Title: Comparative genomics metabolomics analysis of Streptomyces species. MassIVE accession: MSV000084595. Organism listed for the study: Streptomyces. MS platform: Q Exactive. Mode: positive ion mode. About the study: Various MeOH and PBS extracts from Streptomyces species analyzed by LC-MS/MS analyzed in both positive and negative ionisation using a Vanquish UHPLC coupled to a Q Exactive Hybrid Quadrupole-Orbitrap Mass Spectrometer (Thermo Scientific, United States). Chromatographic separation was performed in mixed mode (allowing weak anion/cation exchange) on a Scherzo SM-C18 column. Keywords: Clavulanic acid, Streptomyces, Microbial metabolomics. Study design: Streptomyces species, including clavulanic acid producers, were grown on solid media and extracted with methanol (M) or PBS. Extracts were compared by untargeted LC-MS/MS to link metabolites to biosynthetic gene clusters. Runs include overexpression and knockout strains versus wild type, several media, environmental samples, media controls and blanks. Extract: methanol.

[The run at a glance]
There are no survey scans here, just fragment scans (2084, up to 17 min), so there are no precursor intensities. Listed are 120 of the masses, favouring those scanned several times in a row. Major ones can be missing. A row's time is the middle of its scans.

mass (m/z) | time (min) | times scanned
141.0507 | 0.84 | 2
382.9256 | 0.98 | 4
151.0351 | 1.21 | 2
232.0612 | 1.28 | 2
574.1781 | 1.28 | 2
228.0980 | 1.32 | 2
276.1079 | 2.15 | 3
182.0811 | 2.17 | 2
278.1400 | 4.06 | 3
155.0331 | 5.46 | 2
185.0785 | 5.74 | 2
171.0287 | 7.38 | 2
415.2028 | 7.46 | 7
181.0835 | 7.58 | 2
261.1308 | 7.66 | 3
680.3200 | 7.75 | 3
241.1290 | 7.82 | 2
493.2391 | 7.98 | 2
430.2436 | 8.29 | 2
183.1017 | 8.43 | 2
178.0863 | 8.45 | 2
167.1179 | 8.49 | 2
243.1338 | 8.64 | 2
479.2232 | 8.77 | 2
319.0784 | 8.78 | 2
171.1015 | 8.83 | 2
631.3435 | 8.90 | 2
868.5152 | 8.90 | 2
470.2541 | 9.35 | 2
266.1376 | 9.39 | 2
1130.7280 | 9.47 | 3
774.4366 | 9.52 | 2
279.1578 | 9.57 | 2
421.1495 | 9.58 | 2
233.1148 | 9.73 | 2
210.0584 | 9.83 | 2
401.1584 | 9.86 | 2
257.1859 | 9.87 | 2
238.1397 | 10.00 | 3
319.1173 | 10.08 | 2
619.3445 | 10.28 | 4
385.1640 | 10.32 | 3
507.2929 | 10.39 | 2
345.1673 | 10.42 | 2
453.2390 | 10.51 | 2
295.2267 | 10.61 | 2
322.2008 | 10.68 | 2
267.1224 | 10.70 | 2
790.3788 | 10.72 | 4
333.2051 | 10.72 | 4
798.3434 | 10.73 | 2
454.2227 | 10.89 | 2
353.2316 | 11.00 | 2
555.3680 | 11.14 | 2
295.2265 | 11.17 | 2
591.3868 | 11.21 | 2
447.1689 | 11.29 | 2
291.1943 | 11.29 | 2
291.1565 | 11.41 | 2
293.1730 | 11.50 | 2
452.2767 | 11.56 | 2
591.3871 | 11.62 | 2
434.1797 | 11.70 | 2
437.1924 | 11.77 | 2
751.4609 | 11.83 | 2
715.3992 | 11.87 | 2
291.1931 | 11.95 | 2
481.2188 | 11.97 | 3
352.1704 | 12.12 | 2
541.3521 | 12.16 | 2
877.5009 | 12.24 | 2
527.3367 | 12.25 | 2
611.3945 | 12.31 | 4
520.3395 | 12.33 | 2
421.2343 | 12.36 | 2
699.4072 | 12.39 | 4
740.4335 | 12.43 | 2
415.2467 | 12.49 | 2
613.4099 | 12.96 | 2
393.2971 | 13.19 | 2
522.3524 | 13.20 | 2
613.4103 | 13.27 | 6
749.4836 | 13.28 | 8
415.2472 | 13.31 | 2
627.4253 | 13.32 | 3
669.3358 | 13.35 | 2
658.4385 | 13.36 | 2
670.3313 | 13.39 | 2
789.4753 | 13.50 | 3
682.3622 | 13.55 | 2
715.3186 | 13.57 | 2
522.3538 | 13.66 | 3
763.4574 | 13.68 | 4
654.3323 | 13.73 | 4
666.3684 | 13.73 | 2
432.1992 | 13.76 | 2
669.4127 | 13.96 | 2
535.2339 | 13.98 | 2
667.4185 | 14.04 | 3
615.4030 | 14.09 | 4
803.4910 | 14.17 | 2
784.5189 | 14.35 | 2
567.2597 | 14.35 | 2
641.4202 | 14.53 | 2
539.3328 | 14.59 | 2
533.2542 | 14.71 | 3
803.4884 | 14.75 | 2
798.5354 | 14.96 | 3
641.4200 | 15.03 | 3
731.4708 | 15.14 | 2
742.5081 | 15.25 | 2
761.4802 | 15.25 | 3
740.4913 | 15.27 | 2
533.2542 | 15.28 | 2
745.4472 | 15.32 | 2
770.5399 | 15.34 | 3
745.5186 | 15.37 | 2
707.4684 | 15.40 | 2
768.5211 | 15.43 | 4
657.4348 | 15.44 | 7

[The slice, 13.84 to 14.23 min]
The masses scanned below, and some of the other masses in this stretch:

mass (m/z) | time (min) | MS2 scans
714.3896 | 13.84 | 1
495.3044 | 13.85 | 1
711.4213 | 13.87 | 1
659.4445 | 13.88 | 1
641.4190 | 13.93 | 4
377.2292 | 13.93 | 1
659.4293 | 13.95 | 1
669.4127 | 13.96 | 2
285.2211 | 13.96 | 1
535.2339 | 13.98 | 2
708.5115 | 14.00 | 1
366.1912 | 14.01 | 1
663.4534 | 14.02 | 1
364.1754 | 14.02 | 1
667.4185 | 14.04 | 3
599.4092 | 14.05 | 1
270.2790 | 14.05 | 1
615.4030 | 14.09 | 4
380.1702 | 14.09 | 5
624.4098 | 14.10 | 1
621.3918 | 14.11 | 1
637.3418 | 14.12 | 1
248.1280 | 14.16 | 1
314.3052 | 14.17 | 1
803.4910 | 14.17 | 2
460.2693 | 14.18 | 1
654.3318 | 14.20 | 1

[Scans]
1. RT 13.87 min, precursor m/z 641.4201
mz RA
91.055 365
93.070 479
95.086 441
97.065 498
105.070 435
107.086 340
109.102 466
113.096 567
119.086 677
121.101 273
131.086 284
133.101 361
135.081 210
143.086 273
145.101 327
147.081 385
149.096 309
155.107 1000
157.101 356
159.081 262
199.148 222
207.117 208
Tentatively Crassostreaxanthin A acetate, CC(=O)CC1CC(C)C(C)(CC(=O)C(C)=CC=CC(C)=CC=CC=C(C)C=CC=C(C)C#CC2=C(C)CC(OC(C)=O)CC2(C)C)O1 or a related isomer (C42H56O5, [M+H]+).
Structure candidates, most likely first: Crassostreaxanthin A acetate, CC(=O)CC1CC(C)C(C)(CC(=O)C(C)=CC=CC(C)=CC=CC=C(C)C=CC=C(C)C#CC2=C(C)CC(OC(C)=O)CC2(C)C)O1 as [M+H]+: 0.29 | Fucoxanthin, CC(=O)OC1CC(C)(C)C(=C=CC(C)=CC=CC(C)=CC=CC=C(C)C=CC=C(C)C(=O)CC23OC2(C)CC(O)CC3(C)C)C(C)(O)C1 as [M+H-H2O]+: 0.05 | CC(=O)CC(O)CC(C)=C(C)CC(=O)C(C)=CC=CC(C)=CC=CC=C(C)C=CC=C(C)C#CC1=C(C)CC(OC(C)=O)CC1(C)C as [M+H]+: 0.03 | not listed: 0.63
Peak assignments: 207.117 C16H15+ | 199.148 C15H19+ | 159.081 C11H11O+ | 157.101 C12H13+ | 155.107 C9H15O2+ | 149.096 C10H13O+ | 147.081 C10H11O+ | 145.101 C11H13+ | 143.086 C11H11+ | 135.081 C9H11O+ | 133.101 C10H13+ | 131.086 C10H11+ | 121.101 C9H13+ | 119.086 C9H11+ | 113.096 C7H13O+ | 109.102 C8H13+ | 107.086 C8H11+ | 105.070 C8H9+ | 97.065 C6H9O+ | 95.086 C7H11+ | 93.070 C7H9+ | 91.055 C7H7+

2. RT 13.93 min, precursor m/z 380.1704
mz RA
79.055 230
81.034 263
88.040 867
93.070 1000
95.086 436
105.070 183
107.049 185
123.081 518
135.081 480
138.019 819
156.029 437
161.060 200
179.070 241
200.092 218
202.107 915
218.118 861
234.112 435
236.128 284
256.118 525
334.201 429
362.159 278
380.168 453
Ion C19H26NO7+, likely [M+H]+ of C19H25NO7; structure open.
Peak assignments: 380.168 precursor | 256.118 C12H18NO5+ | 236.128 C13H18NO3+ | 234.112 C13H16NO3+ | 218.118 C13H16NO2+ | 202.107 C9H16NO4+ | 200.092 C9H14NO4+ | 179.070 C10H11O3+ | 161.060 C10H9O2+ | 156.029 C6H6NO4+ | 138.019 C6H4NO3+ | 135.081 C9H11O+ | 123.081 C8H11O+ | 107.049 C7H7O+ | 105.070 C8H9+ | 95.086 C7H11+ | 93.070 C7H9+ | 88.040 C3H6NO2+ | 81.034 C5H5O+ | 79.055 C6H7+

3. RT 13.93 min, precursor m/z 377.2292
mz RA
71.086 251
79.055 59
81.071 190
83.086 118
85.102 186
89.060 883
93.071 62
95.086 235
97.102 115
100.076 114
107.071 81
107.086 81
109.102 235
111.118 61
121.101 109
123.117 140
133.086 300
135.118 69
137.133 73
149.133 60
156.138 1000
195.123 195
Fragments with one fitting formula: 156.138 C9H18NO+, 149.133 C11H17+, 137.133 C10H17+, 135.118 C10H15+, 133.086 C6H13O3+, 123.117 C9H15+, 121.101 C9H13+, 111.118 C8H15+, 109.102 C8H13+, 107.086 C8H11+, 107.071 C4H11O3+, 100.076 C5H10NO+, 97.102 C7H13+, 95.086 C7H11+, 89.060 C4H9O2+, 85.102 C6H13+, 83.086 C6H11+, 81.071 C6H9+, 71.086 C5H11+. Candidate ion formulas, none certain: C17H33N2O7+ 0.09. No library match.

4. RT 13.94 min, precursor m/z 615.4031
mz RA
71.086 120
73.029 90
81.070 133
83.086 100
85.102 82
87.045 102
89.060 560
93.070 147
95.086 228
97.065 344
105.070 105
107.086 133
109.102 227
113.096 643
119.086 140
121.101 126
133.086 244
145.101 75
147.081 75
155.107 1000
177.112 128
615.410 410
Ion C40H55O5+, likely [M+H]+ of C40H54O5; structure open.
Peak assignments: 615.410 precursor | 155.107 C9H15O2+ | 147.081 C10H11O+ | 145.101 C11H13+ | 121.101 C9H13+ | 119.086 C9H11+ | 113.096 C7H13O+ | 109.102 C8H13+ | 107.086 C8H11+ | 105.070 C8H9+ | 97.065 C6H9O+ | 95.086 C7H11+ | 93.070 C7H9+ | 87.045 C4H7O2+ | 85.102 C6H13+ | 83.086 C6H11+ | 81.070 C6H9+ | 73.029 C3H5O2+ | 71.086 C5H11+

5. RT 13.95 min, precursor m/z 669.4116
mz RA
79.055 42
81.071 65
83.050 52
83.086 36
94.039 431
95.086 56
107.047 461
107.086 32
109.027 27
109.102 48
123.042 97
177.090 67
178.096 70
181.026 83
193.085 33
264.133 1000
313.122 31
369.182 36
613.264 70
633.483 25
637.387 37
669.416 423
Fragments with one fitting formula: 95.086 C7H11+, 83.050 C5H7O+, 81.071 C6H9+. No confident formula. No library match.

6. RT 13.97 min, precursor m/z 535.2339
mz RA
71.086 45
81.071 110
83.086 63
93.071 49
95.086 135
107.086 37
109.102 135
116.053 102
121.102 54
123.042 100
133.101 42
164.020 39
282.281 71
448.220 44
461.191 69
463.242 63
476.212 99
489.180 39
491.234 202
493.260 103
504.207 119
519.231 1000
Fragments with one fitting formula: 121.102 C9H13+, 109.102 C8H13+, 83.086 C6H11+, 81.071 C6H9+. No confident formula. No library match.

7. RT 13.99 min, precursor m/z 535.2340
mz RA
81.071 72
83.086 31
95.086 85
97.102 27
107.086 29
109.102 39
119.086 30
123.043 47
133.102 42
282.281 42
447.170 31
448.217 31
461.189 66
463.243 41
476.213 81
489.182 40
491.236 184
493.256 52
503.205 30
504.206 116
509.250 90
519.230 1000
Fragments with one fitting formula: 95.086 C7H11+, 81.071 C6H9+. No confident formula. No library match.

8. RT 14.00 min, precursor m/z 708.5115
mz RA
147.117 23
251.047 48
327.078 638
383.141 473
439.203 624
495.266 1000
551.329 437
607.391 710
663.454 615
Candidate ion formulas, none certain: C44H71NO4P+ 0.13. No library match.

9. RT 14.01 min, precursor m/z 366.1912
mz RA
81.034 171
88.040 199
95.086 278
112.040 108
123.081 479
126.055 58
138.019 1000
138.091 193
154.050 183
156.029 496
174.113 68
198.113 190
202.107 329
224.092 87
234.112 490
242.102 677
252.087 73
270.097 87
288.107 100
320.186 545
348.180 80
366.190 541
Ion C19H28NO6+, likely [M+H]+ of C19H27NO6; structure open.
Structure candidates for C19H27NO6 [M+H]+, most likely first: Harzianic acid, CCCC=CC=CC(O)=C1C(=O)C(CC(O)(C(=O)O)C(C)C)N(C)C1=O: 0.45 | not listed: 0.55
Peak assignments: 366.190 precursor | 320.186 C18H26NO4+ loss of CH2O2 | 270.097 C12H16NO6+ loss of C7H12 | 252.087 C12H14NO5+ | 242.102 C11H16NO5+ | 234.112 C13H16NO3+ | 224.092 C11H14NO4+ | 202.107 C9H16NO4+ | 198.113 C10H16NO3+ | 174.113 C8H16NO3+ | 156.029 C6H6NO4+ | 154.050 C7H8NO3+ | 138.091 C8H12NO+ | 138.019 C6H4NO3+ | 126.055 C6H8NO2+ | 123.081 C8H11O+ | 112.040 C5H6NO2+ | 95.086 C7H11+ | 88.040 C3H6NO2+ | 81.034 C5H5O+

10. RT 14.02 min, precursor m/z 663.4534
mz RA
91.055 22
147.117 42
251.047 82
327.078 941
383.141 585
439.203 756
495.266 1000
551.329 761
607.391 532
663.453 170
Mass differences fit C4H8 to 607.391. Candidate ion formulas, none certain: C42H64O4P+ 0.72. If right, neutral C42H63O4P, [M+H]+. Under C42H64O4P+: assigned product ions: 607.391 C38H56O4P+, 551.329 C34H48O4P+, 495.266 C30H40O4P+, 439.203 C26H32O4P+, 383.141 C22H24O4P+, 327.078 C18H16O4P+, 251.047 C12H12O4P+, 147.117 C11H15+. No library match.

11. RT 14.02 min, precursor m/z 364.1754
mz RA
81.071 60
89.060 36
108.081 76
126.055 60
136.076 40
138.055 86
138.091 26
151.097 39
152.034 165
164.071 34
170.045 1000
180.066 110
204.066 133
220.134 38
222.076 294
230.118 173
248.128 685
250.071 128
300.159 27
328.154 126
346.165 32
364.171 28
Ion C19H26NO6+, likely [M+H]+ of C19H25NO6; structure open.
Peak assignments: 328.154 C19H22NO4+ loss of 2 H2O | 250.071 C12H12NO5+ | 248.128 C14H18NO3+ | 230.118 C14H16NO2+ | 222.076 C11H12NO4+ | 204.066 C11H10NO3+ | 180.066 C9H10NO3+ | 170.045 C7H8NO4+ | 152.034 C7H6NO3+ | 138.055 C7H8NO2+ | 126.055 C6H8NO2+ | 108.081 C7H10N+ | 81.071 C6H9+

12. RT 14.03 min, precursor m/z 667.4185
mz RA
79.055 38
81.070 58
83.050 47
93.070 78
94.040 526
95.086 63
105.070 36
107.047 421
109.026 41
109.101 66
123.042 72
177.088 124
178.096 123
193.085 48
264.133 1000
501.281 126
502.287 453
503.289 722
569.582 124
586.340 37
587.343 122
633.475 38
Tentative composition C38H60NaO8+. A better scan would help confirm this.
Peak assignments: 177.088 C9H14NaO2+ | 123.042 C5H8NaO2+ | 109.101 C8H13+ | 109.026 C4H6NaO2+ | 107.047 C5H8NaO+ | 95.086 C7H11+ | 93.070 C7H9+ | 83.050 C5H7O+ | 81.070 C6H9+

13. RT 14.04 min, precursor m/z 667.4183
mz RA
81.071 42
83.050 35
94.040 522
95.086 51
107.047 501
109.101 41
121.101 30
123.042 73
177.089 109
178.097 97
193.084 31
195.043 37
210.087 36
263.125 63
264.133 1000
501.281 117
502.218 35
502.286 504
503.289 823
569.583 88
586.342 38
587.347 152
Tentative composition C38H60NaO8+. A better scan would help confirm this.
Peak assignments: 263.125 C13H20NaO4+ | 177.089 C9H14NaO2+ | 123.042 C5H8NaO2+ | 109.101 C8H13+ | 107.047 C5H8NaO+ | 95.086 C7H11+ | 81.071 C6H9+

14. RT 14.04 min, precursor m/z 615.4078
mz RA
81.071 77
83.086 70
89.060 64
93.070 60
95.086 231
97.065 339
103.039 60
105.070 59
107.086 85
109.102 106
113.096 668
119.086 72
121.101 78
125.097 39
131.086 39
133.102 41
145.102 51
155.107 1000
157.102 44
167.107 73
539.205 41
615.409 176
Fragments with one fitting formula: 155.107 C9H15O2+, 145.102 C11H13+, 121.101 C9H13+, 119.086 C9H11+, 113.096 C7H13O+, 109.102 C8H13+, 107.086 C8H11+, 105.070 C8H9+, 103.039 C4H7O3+, 97.065 C6H9O+, 95.086 C7H11+, 93.070 C7H9+, 89.060 C4H9O2+, 83.086 C6H11+, 81.071 C6H9+. Candidate ion formulas, none certain: C31H60NaO10+ 0.09; C37H59O5S+ 0.09. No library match.

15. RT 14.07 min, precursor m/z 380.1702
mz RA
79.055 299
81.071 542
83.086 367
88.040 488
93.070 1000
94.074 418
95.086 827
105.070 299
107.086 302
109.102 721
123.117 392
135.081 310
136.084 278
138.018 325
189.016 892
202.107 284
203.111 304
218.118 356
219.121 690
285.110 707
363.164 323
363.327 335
Tentative composition C19H26NO7+.
Peak assignments: 218.118 C13H16NO2+ | 202.107 C9H16NO4+ | 138.018 C6H4NO3+ | 135.081 C9H11O+ | 123.117 C9H15+ | 109.102 C8H13+ | 107.086 C8H11+ | 105.070 C8H9+ | 95.086 C7H11+ | 93.070 C7H9+ | 88.040 C3H6NO2+ | 83.086 C6H11+ | 81.071 C6H9+ | 79.055 C6H7+

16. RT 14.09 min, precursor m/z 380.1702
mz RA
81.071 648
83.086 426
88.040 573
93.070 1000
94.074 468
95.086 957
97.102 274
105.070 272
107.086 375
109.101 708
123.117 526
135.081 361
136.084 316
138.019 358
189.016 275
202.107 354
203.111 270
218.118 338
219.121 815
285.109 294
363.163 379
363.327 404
Tentative composition C19H26NO7+.
Peak assignments: 218.118 C13H16NO2+ | 202.107 C9H16NO4+ | 138.019 C6H4NO3+ | 135.081 C9H11O+ | 123.117 C9H15+ | 109.101 C8H13+ | 107.086 C8H11+ | 105.070 C8H9+ | 97.102 C7H13+ | 95.086 C7H11+ | 93.070 C7H9+ | 88.040 C3H6NO2+ | 83.086 C6H11+ | 81.071 C6H9+

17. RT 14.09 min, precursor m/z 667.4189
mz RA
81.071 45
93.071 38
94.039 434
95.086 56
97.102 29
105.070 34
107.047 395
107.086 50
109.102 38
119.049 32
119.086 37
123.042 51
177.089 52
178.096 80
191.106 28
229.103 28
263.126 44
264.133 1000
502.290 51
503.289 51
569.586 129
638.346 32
Tentative composition C38H60NaO8+. A better scan would help confirm this.
Peak assignments: 263.126 C13H20NaO4+ | 177.089 C9H14NaO2+ | 123.042 C5H8NaO2+ | 107.086 C8H11+ | 107.047 C5H8NaO+ | 95.086 C7H11+ | 81.071 C6H9+

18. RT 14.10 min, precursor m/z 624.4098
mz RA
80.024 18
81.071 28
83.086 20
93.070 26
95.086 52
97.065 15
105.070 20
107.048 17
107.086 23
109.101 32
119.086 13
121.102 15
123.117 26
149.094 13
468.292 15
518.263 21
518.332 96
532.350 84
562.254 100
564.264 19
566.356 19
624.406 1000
Tentative composition C40H56NaO4+. The selected precursor is its M+1 isotope peak.

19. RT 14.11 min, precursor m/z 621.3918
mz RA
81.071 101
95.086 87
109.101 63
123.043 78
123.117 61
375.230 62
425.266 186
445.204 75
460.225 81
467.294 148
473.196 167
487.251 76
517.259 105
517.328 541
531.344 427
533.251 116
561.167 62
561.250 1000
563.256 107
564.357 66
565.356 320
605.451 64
Tentative composition C40H54NaO4+. Another ion of the same compound would help confirm this. Much of the strong signal is not assigned to this ion.

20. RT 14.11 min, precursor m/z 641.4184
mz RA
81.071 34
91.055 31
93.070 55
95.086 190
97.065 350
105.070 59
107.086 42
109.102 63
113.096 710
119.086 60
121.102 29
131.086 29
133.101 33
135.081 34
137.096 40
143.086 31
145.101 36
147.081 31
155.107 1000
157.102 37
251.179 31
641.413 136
Tentative composition C42H57O5+.
Structure candidates for C42H56O5 [M+H]+, most likely first: Crassostreaxanthin A acetate, CC(=O)CC1CC(C)C(C)(CC(=O)C(C)=CC=CC(C)=CC=CC=C(C)C=CC=C(C)C#CC2=C(C)CC(OC(C)=O)CC2(C)C)O1: 0.38 | not listed: 0.62
Peak assignments: 155.107 C9H15O2+ | 137.096 C9H13O+ | 119.086 C9H11+ | 113.096 C7H13O+ | 109.102 C8H13+ | 107.086 C8H11+ | 105.070 C8H9+ | 97.065 C6H9O+ | 95.086 C7H11+ | 93.070 C7H9+

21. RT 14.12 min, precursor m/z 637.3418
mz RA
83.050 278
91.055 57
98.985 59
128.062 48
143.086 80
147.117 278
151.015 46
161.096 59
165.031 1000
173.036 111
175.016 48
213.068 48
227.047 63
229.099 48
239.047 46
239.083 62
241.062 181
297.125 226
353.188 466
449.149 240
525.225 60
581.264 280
Fragments with one fitting formula: 147.117 C11H15+, 143.086 C11H11+, 91.055 C7H7+, 83.050 C5H7O+. No confident formula. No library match.

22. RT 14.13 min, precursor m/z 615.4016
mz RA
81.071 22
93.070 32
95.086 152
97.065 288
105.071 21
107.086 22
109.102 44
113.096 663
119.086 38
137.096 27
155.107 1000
Tentative composition C40H55O5+.
Peak assignments: 155.107 C9H15O2+ | 113.096 C7H13O+ | 109.102 C8H13+ | 97.065 C6H9O+ | 95.086 C7H11+

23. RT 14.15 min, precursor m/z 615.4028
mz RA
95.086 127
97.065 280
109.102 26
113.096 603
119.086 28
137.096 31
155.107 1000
Tentative composition C40H55O5+.
Peak assignments: 155.107 C9H15O2+ | 113.096 C7H13O+ | 97.065 C6H9O+ | 95.086 C7H11+

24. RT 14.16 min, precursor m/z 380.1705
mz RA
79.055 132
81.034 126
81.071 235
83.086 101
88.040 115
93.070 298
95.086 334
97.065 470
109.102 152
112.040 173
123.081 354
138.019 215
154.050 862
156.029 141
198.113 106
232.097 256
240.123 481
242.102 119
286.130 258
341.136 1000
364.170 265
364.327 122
Ion C19H26NO7+, likely [M+H]+ of C19H25NO7; structure open.
Peak assignments: 286.130 C13H20NO6+ loss of C6H6O | 242.102 C11H16NO5+ | 240.123 C12H18NO4+ | 232.097 C13H14NO3+ | 198.113 C10H16NO3+ | 156.029 C6H6NO4+ | 154.050 C7H8NO3+ | 138.019 C6H4NO3+ | 123.081 C8H11O+ | 112.040 C5H6NO2+ | 109.102 C8H13+ | 97.065 C6H9O+ | 95.086 C7H11+ | 93.070 C7H9+ | 88.040 C3H6NO2+ | 83.086 C6H11+ | 81.071 C6H9+ | 81.034 C5H5O+ | 79.055 C6H7+

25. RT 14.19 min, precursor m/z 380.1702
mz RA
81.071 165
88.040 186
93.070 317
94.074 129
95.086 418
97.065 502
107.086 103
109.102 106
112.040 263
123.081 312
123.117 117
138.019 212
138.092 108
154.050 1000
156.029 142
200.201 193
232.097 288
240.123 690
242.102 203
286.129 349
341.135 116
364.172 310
Ion C19H26NO7+, likely [M+H]+ of C19H25NO7; structure open.
Peak assignments: 286.129 C13H20NO6+ loss of C6H6O | 242.102 C11H16NO5+ | 240.123 C12H18NO4+ | 232.097 C13H14NO3+ | 156.029 C6H6NO4+ | 154.050 C7H8NO3+ | 138.092 C8H12NO+ | 138.019 C6H4NO3+ | 123.117 C9H15+ | 123.081 C8H11O+ | 112.040 C5H6NO2+ | 109.102 C8H13+ | 107.086 C8H11+ | 97.065 C6H9O+ | 95.086 C7H11+ | 93.070 C7H9+ | 88.040 C3H6NO2+ | 81.071 C6H9+

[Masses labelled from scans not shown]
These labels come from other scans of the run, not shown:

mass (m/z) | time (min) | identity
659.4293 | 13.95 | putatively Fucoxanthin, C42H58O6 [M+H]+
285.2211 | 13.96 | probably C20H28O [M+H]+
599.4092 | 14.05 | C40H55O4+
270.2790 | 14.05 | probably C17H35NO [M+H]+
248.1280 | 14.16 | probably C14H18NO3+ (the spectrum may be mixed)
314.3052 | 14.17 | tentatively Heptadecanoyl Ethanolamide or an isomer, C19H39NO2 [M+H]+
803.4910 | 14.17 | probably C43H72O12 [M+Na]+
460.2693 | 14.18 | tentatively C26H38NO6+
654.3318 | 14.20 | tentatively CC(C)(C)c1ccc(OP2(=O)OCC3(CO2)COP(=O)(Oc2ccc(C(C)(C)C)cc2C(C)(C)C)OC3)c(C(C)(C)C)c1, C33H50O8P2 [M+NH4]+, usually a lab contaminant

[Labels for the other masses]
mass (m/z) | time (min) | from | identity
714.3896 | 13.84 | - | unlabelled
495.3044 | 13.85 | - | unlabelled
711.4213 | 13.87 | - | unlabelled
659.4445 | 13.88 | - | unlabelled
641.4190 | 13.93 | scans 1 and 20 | tentatively Crassostreaxanthin A acetate or an isomer, C42H56O5 [M+H]+
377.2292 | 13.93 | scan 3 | unlabelled
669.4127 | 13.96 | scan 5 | unlabelled
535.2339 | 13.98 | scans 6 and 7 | unlabelled
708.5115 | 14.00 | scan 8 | unlabelled
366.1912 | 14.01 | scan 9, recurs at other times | probably C19H27NO6 [M+H]+ (perhaps background, or a peak's tail)
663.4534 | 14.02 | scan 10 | unlabelled
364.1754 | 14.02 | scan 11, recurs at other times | probably C19H25NO6 [M+H]+ (perhaps background, or a peak's tail)
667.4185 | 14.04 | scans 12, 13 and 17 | tentatively C38H60NaO8+
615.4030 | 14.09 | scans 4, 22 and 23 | probably C40H54O5 [M+H]+
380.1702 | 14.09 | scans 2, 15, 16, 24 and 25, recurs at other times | probably C19H25NO7 [M+H]+ (perhaps background, or a peak's tail)
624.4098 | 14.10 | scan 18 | perhaps an isotope peak of C40H56NaO4+
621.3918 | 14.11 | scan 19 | tentatively C40H54NaO4+ (the spectrum may be mixed)
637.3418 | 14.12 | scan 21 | unlabelled